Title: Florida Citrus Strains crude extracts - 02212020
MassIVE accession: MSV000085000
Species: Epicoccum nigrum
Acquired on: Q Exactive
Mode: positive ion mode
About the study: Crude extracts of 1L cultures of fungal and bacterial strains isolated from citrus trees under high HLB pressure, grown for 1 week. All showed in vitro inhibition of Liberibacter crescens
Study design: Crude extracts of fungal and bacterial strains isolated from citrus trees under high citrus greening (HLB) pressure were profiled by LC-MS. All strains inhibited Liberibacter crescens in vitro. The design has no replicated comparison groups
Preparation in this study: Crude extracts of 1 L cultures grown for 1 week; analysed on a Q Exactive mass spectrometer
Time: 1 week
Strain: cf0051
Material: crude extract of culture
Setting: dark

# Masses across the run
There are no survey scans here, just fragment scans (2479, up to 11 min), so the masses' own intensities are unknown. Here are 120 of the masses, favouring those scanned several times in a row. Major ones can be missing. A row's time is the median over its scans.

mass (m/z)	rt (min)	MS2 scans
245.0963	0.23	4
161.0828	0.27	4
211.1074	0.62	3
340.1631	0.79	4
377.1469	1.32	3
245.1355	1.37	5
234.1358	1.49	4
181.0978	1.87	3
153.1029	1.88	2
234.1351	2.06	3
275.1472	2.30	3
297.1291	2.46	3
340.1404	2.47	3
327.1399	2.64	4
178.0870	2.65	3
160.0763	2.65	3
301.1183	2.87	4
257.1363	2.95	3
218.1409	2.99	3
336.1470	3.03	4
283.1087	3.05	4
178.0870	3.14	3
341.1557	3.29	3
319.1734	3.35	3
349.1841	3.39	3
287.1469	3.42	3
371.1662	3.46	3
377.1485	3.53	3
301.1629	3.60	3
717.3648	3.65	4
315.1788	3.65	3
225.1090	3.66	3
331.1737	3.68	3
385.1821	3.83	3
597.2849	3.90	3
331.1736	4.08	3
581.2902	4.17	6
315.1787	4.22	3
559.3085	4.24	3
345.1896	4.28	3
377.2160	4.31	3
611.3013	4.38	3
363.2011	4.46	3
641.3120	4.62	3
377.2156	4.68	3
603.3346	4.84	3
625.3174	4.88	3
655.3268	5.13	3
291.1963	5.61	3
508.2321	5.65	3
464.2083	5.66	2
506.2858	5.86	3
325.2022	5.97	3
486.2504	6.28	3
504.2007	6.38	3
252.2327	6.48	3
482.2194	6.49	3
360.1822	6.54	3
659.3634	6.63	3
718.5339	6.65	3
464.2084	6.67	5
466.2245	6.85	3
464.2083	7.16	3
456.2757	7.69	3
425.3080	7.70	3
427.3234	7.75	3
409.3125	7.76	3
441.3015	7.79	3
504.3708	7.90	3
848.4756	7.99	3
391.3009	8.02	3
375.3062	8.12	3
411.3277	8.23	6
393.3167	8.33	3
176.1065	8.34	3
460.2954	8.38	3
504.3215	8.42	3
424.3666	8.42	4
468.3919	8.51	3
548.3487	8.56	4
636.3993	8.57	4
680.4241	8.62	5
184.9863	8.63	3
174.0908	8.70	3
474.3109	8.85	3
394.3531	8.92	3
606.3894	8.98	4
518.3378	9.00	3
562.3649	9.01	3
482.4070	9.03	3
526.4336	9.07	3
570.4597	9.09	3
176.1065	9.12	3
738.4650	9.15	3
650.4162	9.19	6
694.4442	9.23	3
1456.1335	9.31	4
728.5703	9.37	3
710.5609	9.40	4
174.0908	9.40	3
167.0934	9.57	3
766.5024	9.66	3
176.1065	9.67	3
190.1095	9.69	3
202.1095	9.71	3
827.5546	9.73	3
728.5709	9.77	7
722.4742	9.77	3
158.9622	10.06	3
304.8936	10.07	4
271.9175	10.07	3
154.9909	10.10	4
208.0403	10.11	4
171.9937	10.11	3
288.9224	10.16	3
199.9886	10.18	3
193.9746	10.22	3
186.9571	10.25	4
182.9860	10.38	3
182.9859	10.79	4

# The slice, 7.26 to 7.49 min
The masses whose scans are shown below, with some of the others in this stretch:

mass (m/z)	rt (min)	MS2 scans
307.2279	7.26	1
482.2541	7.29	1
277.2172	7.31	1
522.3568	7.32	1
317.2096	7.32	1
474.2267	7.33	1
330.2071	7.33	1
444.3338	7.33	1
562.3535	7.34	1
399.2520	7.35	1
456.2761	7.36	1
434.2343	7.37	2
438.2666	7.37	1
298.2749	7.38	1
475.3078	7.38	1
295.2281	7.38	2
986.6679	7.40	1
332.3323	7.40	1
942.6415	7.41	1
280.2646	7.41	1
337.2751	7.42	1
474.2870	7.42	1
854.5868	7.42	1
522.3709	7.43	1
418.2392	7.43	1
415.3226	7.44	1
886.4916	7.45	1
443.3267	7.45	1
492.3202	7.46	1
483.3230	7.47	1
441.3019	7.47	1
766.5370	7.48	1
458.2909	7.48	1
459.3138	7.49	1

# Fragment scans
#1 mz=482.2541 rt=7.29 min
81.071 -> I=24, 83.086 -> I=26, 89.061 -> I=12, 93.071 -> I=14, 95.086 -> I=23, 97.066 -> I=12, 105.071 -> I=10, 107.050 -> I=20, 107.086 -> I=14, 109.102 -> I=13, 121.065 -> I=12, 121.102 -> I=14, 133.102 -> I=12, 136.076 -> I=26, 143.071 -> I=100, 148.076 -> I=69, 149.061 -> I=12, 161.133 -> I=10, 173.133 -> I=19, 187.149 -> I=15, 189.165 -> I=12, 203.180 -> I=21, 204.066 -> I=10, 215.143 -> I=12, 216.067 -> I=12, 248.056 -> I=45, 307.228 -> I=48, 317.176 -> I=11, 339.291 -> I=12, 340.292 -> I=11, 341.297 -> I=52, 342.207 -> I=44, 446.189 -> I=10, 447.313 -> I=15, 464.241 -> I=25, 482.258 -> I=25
Small ions: 173.133 C13H17+, 161.133 C12H17+, 143.071 C7H11O3+, 136.076 C8H10NO+, 133.102 C10H13+, 121.102 C9H13+, 121.065 C8H9O+, 109.102 C8H13+, 107.086 C8H11+, 107.050 C7H7O+, 105.071 C8H9+, 97.066 C6H9O+, 95.086 C7H11+, 93.071 C7H9+, 89.061 C4H9O2+, 83.086 C6H11+, 81.071 C6H9+. Often a marker: 136.076 (tyrosine immonium); isomers are possible.

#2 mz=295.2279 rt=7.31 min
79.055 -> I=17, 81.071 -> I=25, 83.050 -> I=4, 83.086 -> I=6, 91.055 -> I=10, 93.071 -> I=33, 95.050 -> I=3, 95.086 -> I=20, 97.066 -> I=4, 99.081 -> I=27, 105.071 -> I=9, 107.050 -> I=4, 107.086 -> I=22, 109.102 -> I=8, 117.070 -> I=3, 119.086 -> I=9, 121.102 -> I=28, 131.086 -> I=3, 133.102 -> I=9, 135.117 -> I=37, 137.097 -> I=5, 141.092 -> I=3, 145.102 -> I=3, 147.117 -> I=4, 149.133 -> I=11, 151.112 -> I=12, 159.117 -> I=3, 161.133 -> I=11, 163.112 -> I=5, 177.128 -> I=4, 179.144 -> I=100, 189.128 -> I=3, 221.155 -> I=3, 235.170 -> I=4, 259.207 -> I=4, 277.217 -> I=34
FA 18:3;O, C18H30O3, [M+H]+ (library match).
Peak assignments: 79.055 = C6H7+; 81.071 = C6H9+; 83.086 = C6H11+; 91.055 = C7H7+; 93.071 = C7H9+; 95.086 = C7H11+; 97.066 = C6H9O+ (loss of C12H22O2); 99.081 = C6H11O+ (loss of C12H20O2); 105.071 = C8H9+ (loss of C10H22O3); 107.086 = C8H11+ (loss of C10H20O3); 109.102 = C8H13+ (loss of C10H18O3); 119.086 = C9H11+ (loss of C9H20O3); 121.102 = C9H13+ (loss of C9H18O3); 131.086 = C10H11+; 133.102 = C10H13+ (loss of C8H18O3); 135.117 = C10H15+ (loss of C8H16O3); 137.097 = C9H13O+ (loss of C9H18O2); 141.092 = C8H13O2+ (loss of C10H18O); 145.102 = C11H13+; 147.117 = C11H15+ (loss of C7H16O3); 149.133 = C11H17+ (loss of C7H14O3); 151.112 = C10H15O+ (loss of C8H16O2); 159.117 = C12H15+; 161.133 = C12H17+ (loss of C6H14O3); 163.112 = C11H15O+ (loss of C7H16O2); 177.128 = C12H17O+ (loss of C6H14O2); 179.144 = C12H19O+ (loss of C6H12O2); 221.155 = C14H21O2+ (loss of C4H10O); 235.170 = C15H23O2+ (loss of C3H8O); 259.207 = C18H27O+ (loss of 2 H2O); 277.217 = C18H29O2+ (loss of H2O)

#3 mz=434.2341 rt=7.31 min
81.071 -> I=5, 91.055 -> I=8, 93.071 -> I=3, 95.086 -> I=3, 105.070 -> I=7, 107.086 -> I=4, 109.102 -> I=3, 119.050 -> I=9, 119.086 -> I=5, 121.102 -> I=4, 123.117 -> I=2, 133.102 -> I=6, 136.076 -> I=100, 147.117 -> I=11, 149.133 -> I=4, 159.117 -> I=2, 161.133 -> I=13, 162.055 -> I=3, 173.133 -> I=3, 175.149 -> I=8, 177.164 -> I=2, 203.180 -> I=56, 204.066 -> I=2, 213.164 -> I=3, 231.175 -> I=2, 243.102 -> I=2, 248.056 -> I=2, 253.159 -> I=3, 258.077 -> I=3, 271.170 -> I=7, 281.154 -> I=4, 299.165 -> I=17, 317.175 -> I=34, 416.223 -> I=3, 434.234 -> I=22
Composition C27H32NO4+; not identified further. Confidence 0.98.
Peak assignments: 81.071 = C6H9+; 91.055 = C7H7+; 105.070 = C8H9+; 119.050 = C8H7O+; 119.086 = C9H11+; 133.102 = C10H13+; 136.076 = C8H10NO+; 147.117 = C11H15+; 161.133 = C12H17+; 175.149 = C13H19+; 203.180 = C15H23+; 271.170 = C18H23O2+ (loss of C9H9NO2); 281.154 = C19H21O2+ (loss of C8H11NO2); 299.165 = C19H23O3+ (loss of C8H9NO); 317.175 = C19H25O4+ (loss of C8H7N); 434.234 = C27H32NO4+ precursor

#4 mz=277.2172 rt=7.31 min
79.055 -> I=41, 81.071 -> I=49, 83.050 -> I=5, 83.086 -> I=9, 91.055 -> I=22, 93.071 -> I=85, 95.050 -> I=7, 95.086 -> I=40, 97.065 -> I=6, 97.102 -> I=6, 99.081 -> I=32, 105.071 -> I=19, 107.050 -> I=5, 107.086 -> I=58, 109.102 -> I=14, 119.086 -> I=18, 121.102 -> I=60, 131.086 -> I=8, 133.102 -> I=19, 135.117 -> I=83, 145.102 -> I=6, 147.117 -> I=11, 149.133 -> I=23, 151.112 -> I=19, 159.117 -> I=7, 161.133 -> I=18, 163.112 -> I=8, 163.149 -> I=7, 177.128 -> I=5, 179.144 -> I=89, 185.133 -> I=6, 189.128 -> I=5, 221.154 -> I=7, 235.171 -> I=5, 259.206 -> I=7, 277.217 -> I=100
Comes out with scan 2, and together they fit one molecule, C18H30O3, as [M+H]+ there and [M+H-H2O]+ here. So this ion is probably C18H29O2+.
Peak assignments: 79.055 = C6H7+ (loss of C12H22O2); 81.071 = C6H9+ (loss of C12H20O2); 83.050 = C5H7O+ (loss of C13H22O); 83.086 = C6H11+ (loss of C12H18O2); 91.055 = C7H7+ (loss of C11H22O2); 93.071 = C7H9+ (loss of C11H20O2); 95.050 = C6H7O+ (loss of C12H22O); 95.086 = C7H11+ (loss of C11H18O2); 97.065 = C6H9O+ (loss of C12H20O); 97.102 = C7H13+ (loss of C11H16O2); 99.081 = C6H11O+ (loss of C12H18O); 105.071 = C8H9+ (loss of C10H20O2); 107.050 = C7H7O+ (loss of C11H22O); 107.086 = C8H11+ (loss of C10H18O2); 109.102 = C8H13+ (loss of C10H16O2); 119.086 = C9H11+ (loss of C9H18O2); 121.102 = C9H13+ (loss of C9H16O2); 131.086 = C10H11+ (loss of C8H18O2); 133.102 = C10H13+ (loss of C8H16O2); 135.117 = C10H15+ (loss of C8H14O2); 145.102 = C11H13+ (loss of C7H16O2); 147.117 = C11H15+ (loss of C7H14O2); 149.133 = C11H17+ (loss of C7H12O2); 151.112 = C10H15O+ (loss of C8H14O); 159.117 = C12H15+ (loss of C6H14O2); 161.133 = C12H17+ (loss of C6H12O2); 163.112 = C11H15O+ (loss of C7H14O); 163.149 = C12H19+ (loss of C6H10O2); 177.128 = C12H17O+ (loss of C6H12O); 179.144 = C12H19O+ (loss of C6H10O); 189.128 = C13H17O+ (loss of C5H12O); 221.154 = C14H21O2+ (loss of C4H8); 235.171 = C15H23O2+ (loss of C3H6); 277.217 = C18H29O2+ precursor

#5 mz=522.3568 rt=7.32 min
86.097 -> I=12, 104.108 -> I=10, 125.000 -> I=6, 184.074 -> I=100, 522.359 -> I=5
Level 3: LPC 18:1 | C26H52NO7P | [M+H]+.
Peak assignments: 86.097 = C5H12N+; 104.108 = C5H14NO+; 125.000 = C2H6O4P+; 184.074 = C5H15NO4P+; 522.359 = C26H53NO7P+ precursor

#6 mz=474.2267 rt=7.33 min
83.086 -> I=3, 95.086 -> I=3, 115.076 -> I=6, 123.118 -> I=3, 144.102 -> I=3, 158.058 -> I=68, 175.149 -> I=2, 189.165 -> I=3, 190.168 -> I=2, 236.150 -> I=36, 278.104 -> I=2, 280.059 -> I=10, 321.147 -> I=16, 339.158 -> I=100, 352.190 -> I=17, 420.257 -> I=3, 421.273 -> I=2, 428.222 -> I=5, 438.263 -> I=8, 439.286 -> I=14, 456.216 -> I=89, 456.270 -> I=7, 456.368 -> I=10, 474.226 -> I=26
Ion formula probably C27H33NNaO5+. Another ion of the same compound would help confirm this. Confidence 0.89.
Peak assignments: 115.076 = C6H11O2+; 158.058 = C8H9NNaO+; 236.150 = C10H22NO5+; 280.059 = C14H11NNaO4+ (loss of C13H22O); 321.147 = C19H22NaO3+ (loss of C8H11NO2); 339.158 = C19H24NaO4+ (loss of C8H9NO); 352.190 = C20H27NNaO3+ (loss of C7H6O2); 428.222 = C26H31NNaO3+ (loss of CH2O2); 456.216 = C27H31NNaO4+ (loss of H2O); 474.226 = C27H33NNaO5+ precursor

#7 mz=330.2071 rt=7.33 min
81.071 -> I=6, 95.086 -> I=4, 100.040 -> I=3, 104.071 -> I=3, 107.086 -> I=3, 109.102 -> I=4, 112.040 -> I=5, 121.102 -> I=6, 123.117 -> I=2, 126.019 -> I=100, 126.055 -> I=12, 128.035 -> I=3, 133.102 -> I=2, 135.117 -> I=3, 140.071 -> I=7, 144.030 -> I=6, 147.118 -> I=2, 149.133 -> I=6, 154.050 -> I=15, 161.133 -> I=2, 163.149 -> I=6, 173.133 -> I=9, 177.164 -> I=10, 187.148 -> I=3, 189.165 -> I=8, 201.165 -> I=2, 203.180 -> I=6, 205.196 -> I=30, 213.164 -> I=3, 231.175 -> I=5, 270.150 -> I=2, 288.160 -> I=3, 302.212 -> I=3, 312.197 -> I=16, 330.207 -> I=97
Ion formula probably C20H28NO3+. Confidence 0.87.
Peak assignments: 81.071 = C6H9+; 95.086 = C7H11+; 112.040 = C5H6NO2+; 121.102 = C9H13+; 126.019 = C5H4NO3+; 126.055 = C6H8NO2+; 140.071 = C7H10NO2+ (loss of C13H18O); 149.133 = C11H17+ (loss of C9H11NO3); 154.050 = C7H8NO3+ (loss of C13H20); 163.149 = C12H19+ (loss of C8H9NO3); 173.133 = C13H17+ (loss of C7H11NO3); 177.164 = C13H21+ (loss of C7H7NO3); 189.165 = C14H21+ (loss of C6H7NO3); 203.180 = C15H23+ (loss of C5H5NO3); 205.196 = C15H25+ (loss of C5H3NO3); 231.175 = C16H23O+ (loss of C4H5NO2); 312.197 = C20H26NO2+ (loss of H2O); 330.207 = C20H28NO3+ precursor

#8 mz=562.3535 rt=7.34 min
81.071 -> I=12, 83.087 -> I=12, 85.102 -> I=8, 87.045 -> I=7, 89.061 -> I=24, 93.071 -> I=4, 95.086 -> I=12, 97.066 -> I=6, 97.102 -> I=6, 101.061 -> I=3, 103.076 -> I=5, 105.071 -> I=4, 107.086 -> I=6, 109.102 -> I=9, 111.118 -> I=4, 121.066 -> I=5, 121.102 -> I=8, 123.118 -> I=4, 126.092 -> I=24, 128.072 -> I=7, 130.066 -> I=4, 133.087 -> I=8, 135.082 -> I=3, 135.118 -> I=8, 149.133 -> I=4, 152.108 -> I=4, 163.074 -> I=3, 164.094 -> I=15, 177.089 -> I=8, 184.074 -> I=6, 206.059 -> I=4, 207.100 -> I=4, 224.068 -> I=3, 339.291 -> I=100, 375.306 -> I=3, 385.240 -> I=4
Ion formula probably C28H53NO8P+. The call may need more than this one scan. Confidence 0.52.
Peak assignments: 81.071 = C6H9+; 83.087 = C6H11+; 85.102 = C6H13+; 87.045 = C4H7O2+; 93.071 = C7H9+; 95.086 = C7H11+; 97.066 = C6H9O+; 97.102 = C7H13+; 103.076 = C5H11O2+; 107.086 = C8H11+; 109.102 = C8H13+; 121.066 = C8H9O+; 121.102 = C9H13+; 126.092 = C7H12NO+; 128.072 = C6H10NO2+; 135.118 = C10H15+; 149.133 = C11H17+; 164.094 = C6H14NO4+; 184.074 = C5H15NO4P+; 339.291 = C21H39O3+

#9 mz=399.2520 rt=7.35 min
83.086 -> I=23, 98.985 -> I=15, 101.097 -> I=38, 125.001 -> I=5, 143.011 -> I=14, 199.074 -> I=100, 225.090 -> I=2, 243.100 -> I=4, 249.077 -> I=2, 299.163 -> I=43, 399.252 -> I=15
Neutral formula C18H39O7P ([M+H]+); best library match Tri(butoxyethyl)phosphate, SMILES CCCCOCCOP(=O)(OCCOCCCC)OCCOCCCC. Class: Organic acids and derivatives > Organic phosphoric acids and derivatives.
Peak assignments: 83.086 = C6H11+; 98.985 = H4O4P+; 101.097 = C6H13O+; 125.001 = C2H6O4P+; 143.011 = C2H8O5P+; 199.074 = C6H16O5P+; 225.090 = C8H18O5P+ (loss of C10H22O2); 243.100 = C8H20O6P+ (loss of C10H20O); 299.163 = C12H28O6P+ (loss of C6H12O); 399.252 = C18H40O7P+ precursor

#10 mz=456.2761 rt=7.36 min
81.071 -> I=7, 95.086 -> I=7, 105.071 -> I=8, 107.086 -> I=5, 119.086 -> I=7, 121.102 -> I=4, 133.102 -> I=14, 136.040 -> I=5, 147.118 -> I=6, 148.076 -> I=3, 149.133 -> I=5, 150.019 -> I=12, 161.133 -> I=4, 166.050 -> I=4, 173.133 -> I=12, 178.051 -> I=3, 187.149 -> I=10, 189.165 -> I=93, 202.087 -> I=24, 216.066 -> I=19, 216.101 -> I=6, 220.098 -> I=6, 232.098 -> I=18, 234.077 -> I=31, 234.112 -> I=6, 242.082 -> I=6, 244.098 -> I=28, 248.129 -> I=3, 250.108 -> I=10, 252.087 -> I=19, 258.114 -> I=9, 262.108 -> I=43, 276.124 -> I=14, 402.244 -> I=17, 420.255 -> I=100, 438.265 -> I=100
Composition C27H38NO5+; not identified further. Confidence 1.00.
Peak assignments: 81.071 = C6H9+; 95.086 = C7H11+; 105.071 = C8H9+; 107.086 = C8H11+; 119.086 = C9H11+; 133.102 = C10H13+; 136.040 = C7H6NO2+; 147.118 = C11H15+; 149.133 = C11H17+; 150.019 = C7H4NO3+; 173.133 = C13H17+; 187.149 = C14H19+; 189.165 = C14H21+; 202.087 = C12H12NO2+; 216.066 = C12H10NO3+; 220.098 = C12H14NO3+; 232.098 = C13H14NO3+; 234.077 = C12H12NO4+; 242.082 = C14H12NO3+; 244.098 = C14H14NO3+; 250.108 = C13H16NO4+; 252.087 = C12H14NO5+; 258.114 = C15H16NO3+ (loss of C12H22O2); 262.108 = C14H16NO4+ (loss of C13H22O); 276.124 = C15H18NO4+ (loss of C12H20O); 402.244 = C27H32NO2+ (loss of 3 H2O); 420.255 = C27H34NO3+ (loss of 2 H2O); 438.265 = C27H36NO4+ (loss of H2O)

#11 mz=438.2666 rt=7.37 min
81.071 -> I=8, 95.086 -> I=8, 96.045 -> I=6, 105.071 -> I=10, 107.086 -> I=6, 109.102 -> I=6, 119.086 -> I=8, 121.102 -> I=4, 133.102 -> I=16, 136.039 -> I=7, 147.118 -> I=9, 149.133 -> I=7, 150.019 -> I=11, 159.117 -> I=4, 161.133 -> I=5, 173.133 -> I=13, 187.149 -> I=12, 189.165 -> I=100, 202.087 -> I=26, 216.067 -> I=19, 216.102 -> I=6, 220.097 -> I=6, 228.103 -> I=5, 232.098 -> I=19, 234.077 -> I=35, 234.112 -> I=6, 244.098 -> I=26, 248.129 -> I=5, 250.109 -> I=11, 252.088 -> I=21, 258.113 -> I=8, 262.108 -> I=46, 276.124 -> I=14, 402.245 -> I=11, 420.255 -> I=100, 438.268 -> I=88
Ion formula probably C27H36NO4+. Another ion of the same compound would help confirm this. Confidence 0.58.
Peak assignments: 81.071 = C6H9+; 95.086 = C7H11+; 96.045 = C5H6NO+; 105.071 = C8H9+; 107.086 = C8H11+; 109.102 = C8H13+; 119.086 = C9H11+; 121.102 = C9H13+; 133.102 = C10H13+; 136.039 = C7H6NO2+; 147.118 = C11H15+; 149.133 = C11H17+; 150.019 = C7H4NO3+; 159.117 = C12H15+; 161.133 = C12H17+; 173.133 = C13H17+; 187.149 = C14H19+; 189.165 = C14H21+; 202.087 = C12H12NO2+; 216.067 = C12H10NO3+; 220.097 = C12H14NO3+; 228.103 = C14H14NO2+; 232.098 = C13H14NO3+; 234.077 = C12H12NO4+; 244.098 = C14H14NO3+ (loss of C13H22O); 248.129 = C14H18NO3+ (loss of C13H18O); 250.109 = C13H16NO4+ (loss of C14H20); 258.113 = C15H16NO3+ (loss of C12H20O); 262.108 = C14H16NO4+ (loss of C13H20); 276.124 = C15H18NO4+ (loss of C12H18); 402.245 = C27H32NO2+ (loss of 2 H2O); 420.255 = C27H34NO3+ (loss of H2O); 438.268 = C27H36NO4+ precursor

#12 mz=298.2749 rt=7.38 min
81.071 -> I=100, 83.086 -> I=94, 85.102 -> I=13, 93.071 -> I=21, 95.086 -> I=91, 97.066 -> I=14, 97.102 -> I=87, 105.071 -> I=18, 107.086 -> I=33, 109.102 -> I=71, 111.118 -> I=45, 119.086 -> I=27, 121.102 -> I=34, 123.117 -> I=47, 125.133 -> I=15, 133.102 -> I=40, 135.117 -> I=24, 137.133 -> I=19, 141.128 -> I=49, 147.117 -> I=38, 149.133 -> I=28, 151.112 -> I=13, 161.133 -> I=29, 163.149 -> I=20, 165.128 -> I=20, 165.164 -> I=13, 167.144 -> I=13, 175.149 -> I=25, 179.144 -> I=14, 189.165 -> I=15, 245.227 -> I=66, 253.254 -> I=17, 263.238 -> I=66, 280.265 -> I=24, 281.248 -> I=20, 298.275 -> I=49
Composition C18H36NO2+; not identified further. Confidence 1.00.
Peak assignments: 81.071 = C6H9+; 83.086 = C6H11+; 85.102 = C6H13+; 93.071 = C7H9+; 95.086 = C7H11+; 97.066 = C6H9O+; 97.102 = C7H13+; 105.071 = C8H9+; 107.086 = C8H11+; 109.102 = C8H13+ (loss of C10H23NO2); 111.118 = C8H15+ (loss of C10H21NO2); 119.086 = C9H11+; 121.102 = C9H13+; 123.117 = C9H15+ (loss of C9H21NO2); 125.133 = C9H17+ (loss of C9H19NO2); 133.102 = C10H13+; 135.117 = C10H15+; 137.133 = C10H17+ (loss of C8H19NO2); 141.128 = C9H17O+ (loss of C9H19NO); 147.117 = C11H15+; 149.133 = C11H17+; 151.112 = C10H15O+; 161.133 = C12H17+; 163.149 = C12H19+; 165.164 = C12H21+ (loss of C6H15NO2); 167.144 = C11H19O+ (loss of C7H17NO); 245.227 = C18H29+ (loss of 2 H2O + NH3); 253.254 = C17H33O+ (loss of CH3NO); 263.238 = C18H31O+ (loss of H2O + NH3); 280.265 = C18H34NO+ (loss of H2O); 281.248 = C18H33O2+ (loss of NH3); 298.275 = C18H36NO2+ precursor

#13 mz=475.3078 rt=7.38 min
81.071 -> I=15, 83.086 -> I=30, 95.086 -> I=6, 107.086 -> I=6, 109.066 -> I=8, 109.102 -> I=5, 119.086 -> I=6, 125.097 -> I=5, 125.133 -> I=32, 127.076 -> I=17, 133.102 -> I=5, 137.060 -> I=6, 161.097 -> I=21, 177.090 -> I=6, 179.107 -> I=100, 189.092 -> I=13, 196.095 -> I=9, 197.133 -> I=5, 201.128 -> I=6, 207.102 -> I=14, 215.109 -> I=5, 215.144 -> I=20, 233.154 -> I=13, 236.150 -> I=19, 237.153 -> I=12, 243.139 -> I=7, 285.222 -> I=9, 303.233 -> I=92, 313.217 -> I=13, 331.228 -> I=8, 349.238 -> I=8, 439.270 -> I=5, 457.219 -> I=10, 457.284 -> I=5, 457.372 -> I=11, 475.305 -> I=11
Composition C28H43O6+; not identified further. Confidence 0.94.
Peak assignments: 81.071 = C6H9+; 83.086 = C6H11+; 95.086 = C7H11+; 107.086 = C8H11+; 109.066 = C7H9O+; 109.102 = C8H13+; 119.086 = C9H11+; 125.097 = C8H13O+; 125.133 = C9H17+; 127.076 = C7H11O2+; 133.102 = C10H13+; 137.060 = C8H9O2+; 161.097 = C11H13O+; 179.107 = C11H15O2+; 189.092 = C12H13O2+; 197.133 = C15H17+; 201.128 = C14H17O+; 207.102 = C12H15O3+; 215.144 = C15H19O+; 233.154 = C15H21O2+; 243.139 = C16H19O2+; 285.222 = C20H29O+ (loss of C8H14O5); 303.233 = C20H31O2+ (loss of C8H12O4); 313.217 = C21H29O2+ (loss of C7H14O4); 331.228 = C21H31O3+ (loss of C7H12O3); 349.238 = C21H33O4+ (loss of C7H10O2); 475.305 = C28H43O6+ precursor

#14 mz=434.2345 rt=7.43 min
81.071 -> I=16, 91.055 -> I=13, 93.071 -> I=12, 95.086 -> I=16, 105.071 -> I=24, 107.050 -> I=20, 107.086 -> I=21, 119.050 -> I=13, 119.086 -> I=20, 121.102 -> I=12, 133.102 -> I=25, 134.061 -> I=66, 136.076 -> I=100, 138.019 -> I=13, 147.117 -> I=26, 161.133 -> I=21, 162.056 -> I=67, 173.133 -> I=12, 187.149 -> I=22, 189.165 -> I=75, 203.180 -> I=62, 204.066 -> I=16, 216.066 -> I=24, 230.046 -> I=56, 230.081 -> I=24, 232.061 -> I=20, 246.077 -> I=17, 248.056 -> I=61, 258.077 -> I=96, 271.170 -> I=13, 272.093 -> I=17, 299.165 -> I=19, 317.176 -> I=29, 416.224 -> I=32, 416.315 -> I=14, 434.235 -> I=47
Composition C27H32NO4+; not identified further. Confidence 0.98.
Peak assignments: 81.071 = C6H9+; 91.055 = C7H7+; 93.071 = C7H9+; 95.086 = C7H11+; 105.071 = C8H9+; 107.050 = C7H7O+; 107.086 = C8H11+; 119.050 = C8H7O+; 119.086 = C9H11+; 121.102 = C9H13+; 133.102 = C10H13+; 134.061 = C8H8NO+; 136.076 = C8H10NO+; 138.019 = C6H4NO3+; 147.117 = C11H15+; 161.133 = C12H17+; 162.056 = C9H8NO2+; 173.133 = C13H17+; 187.149 = C14H19+; 189.165 = C14H21+; 203.180 = C15H23+; 204.066 = C11H10NO3+; 216.066 = C12H10NO3+; 230.046 = C12H8NO4+; 232.061 = C12H10NO4+; 246.077 = C13H12NO4+ (loss of C14H20); 258.077 = C14H12NO4+ (loss of C13H20); 271.170 = C18H23O2+ (loss of C9H9NO2); 272.093 = C15H14NO4+ (loss of C12H18); 299.165 = C19H23O3+ (loss of C8H9NO); 317.176 = C19H25O4+ (loss of C8H7N); 416.224 = C27H30NO3+ (loss of H2O); 434.235 = C27H32NO4+ precursor

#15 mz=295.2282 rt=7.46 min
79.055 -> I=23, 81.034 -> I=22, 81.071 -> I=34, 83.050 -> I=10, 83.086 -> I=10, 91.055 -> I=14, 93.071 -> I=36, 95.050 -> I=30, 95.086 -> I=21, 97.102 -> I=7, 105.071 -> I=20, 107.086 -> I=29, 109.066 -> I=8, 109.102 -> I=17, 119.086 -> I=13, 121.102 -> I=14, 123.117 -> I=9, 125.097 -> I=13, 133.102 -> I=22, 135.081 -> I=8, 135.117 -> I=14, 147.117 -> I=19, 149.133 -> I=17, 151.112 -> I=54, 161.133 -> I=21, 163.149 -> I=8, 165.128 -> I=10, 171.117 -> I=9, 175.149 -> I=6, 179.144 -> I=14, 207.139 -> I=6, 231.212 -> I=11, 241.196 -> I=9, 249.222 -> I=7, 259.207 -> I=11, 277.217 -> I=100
A weak lead: FA 18:3;O, C18H30O3, [M+H]+. Confidence 0.55.
Peak assignments: 79.055 = C6H7+; 81.034 = C5H5O+; 81.071 = C6H9+; 83.050 = C5H7O+; 83.086 = C6H11+; 91.055 = C7H7+; 93.071 = C7H9+; 95.050 = C6H7O+; 95.086 = C7H11+; 97.102 = C7H13+ (loss of C11H18O3); 105.071 = C8H9+ (loss of C10H22O3); 107.086 = C8H11+ (loss of C10H20O3); 109.066 = C7H9O+ (loss of C11H22O2); 109.102 = C8H13+ (loss of C10H18O3); 119.086 = C9H11+ (loss of C9H20O3); 121.102 = C9H13+ (loss of C9H18O3); 123.117 = C9H15+ (loss of C9H16O3); 125.097 = C8H13O+ (loss of C10H18O2); 133.102 = C10H13+ (loss of C8H18O3); 135.081 = C9H11O+ (loss of C9H20O2); 135.117 = C10H15+ (loss of C8H16O3); 147.117 = C11H15+ (loss of C7H16O3); 149.133 = C11H17+ (loss of C7H14O3); 151.112 = C10H15O+ (loss of C8H16O2); 161.133 = C12H17+ (loss of C6H14O3); 163.149 = C12H19+ (loss of C6H12O3); 165.128 = C11H17O+ (loss of C7H14O2); 175.149 = C13H19+ (loss of C5H12O3); 179.144 = C12H19O+ (loss of C6H12O2); 207.139 = C13H19O2+ (loss of C5H12O); 231.212 = C17H27+ (loss of CH2O2 + H2O); 241.196 = C18H25+ (loss of 3 H2O); 249.222 = C17H29O+ (loss of CH2O2); 259.207 = C18H27O+ (loss of 2 H2O); 277.217 = C18H29O2+ (loss of H2O)

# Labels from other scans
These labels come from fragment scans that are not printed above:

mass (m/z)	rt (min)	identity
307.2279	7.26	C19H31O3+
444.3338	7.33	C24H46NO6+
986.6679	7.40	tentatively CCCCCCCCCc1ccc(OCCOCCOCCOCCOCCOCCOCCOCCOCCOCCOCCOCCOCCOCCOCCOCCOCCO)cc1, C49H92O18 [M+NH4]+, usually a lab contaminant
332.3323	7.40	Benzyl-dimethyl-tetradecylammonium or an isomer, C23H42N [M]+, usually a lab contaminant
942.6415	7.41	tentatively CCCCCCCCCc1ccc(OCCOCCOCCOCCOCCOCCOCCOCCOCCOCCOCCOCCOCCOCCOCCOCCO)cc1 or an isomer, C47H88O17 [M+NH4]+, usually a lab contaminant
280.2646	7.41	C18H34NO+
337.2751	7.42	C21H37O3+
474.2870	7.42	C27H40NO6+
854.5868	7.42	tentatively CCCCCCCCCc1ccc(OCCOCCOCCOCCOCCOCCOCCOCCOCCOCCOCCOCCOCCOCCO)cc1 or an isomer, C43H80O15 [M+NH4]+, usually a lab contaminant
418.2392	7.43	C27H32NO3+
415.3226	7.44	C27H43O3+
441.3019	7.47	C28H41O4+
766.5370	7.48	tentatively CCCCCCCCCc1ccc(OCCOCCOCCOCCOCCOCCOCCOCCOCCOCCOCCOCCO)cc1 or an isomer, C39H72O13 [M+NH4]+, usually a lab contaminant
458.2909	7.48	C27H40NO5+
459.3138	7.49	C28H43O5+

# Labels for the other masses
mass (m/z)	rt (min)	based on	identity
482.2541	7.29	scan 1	no label
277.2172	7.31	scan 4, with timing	probably [M+H-H2O]+ of the molecule that gives 295.2281 (putatively FA 18:3;O)
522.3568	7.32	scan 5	LPC 18:1, C26H52NO7P [M+H]+
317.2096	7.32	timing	probably [M+Na]+ of the molecule that gives 295.2281 (putatively FA 18:3;O)
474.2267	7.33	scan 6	tentatively C27H33NNaO5+
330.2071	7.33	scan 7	tentatively C20H28NO3+
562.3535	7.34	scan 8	tentatively C28H53NO8P+
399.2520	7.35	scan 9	putatively Tri(butoxyethyl)phosphate, C18H39O7P [M+H]+, usually a lab contaminant
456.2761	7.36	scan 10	C27H38NO5+
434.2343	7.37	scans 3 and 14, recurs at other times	C27H32NO4+ (perhaps background, or a peak's tail)
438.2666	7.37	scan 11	tentatively C27H36NO4+
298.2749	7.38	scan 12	C18H36NO2+
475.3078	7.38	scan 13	C28H43O6+
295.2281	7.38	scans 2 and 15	putatively FA 18:3;O, C18H30O3 [M+H]+
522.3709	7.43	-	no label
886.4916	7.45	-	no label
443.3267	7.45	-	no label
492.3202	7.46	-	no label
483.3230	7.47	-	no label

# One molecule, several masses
- At 7.38 min, 3 masses probably come from one molecule, putatively FA 18:3;O (C18H30O3): 295.2281 [M+H]+, 317.2096 [M+Na]+ and 277.2172 [M+H-H2O]+.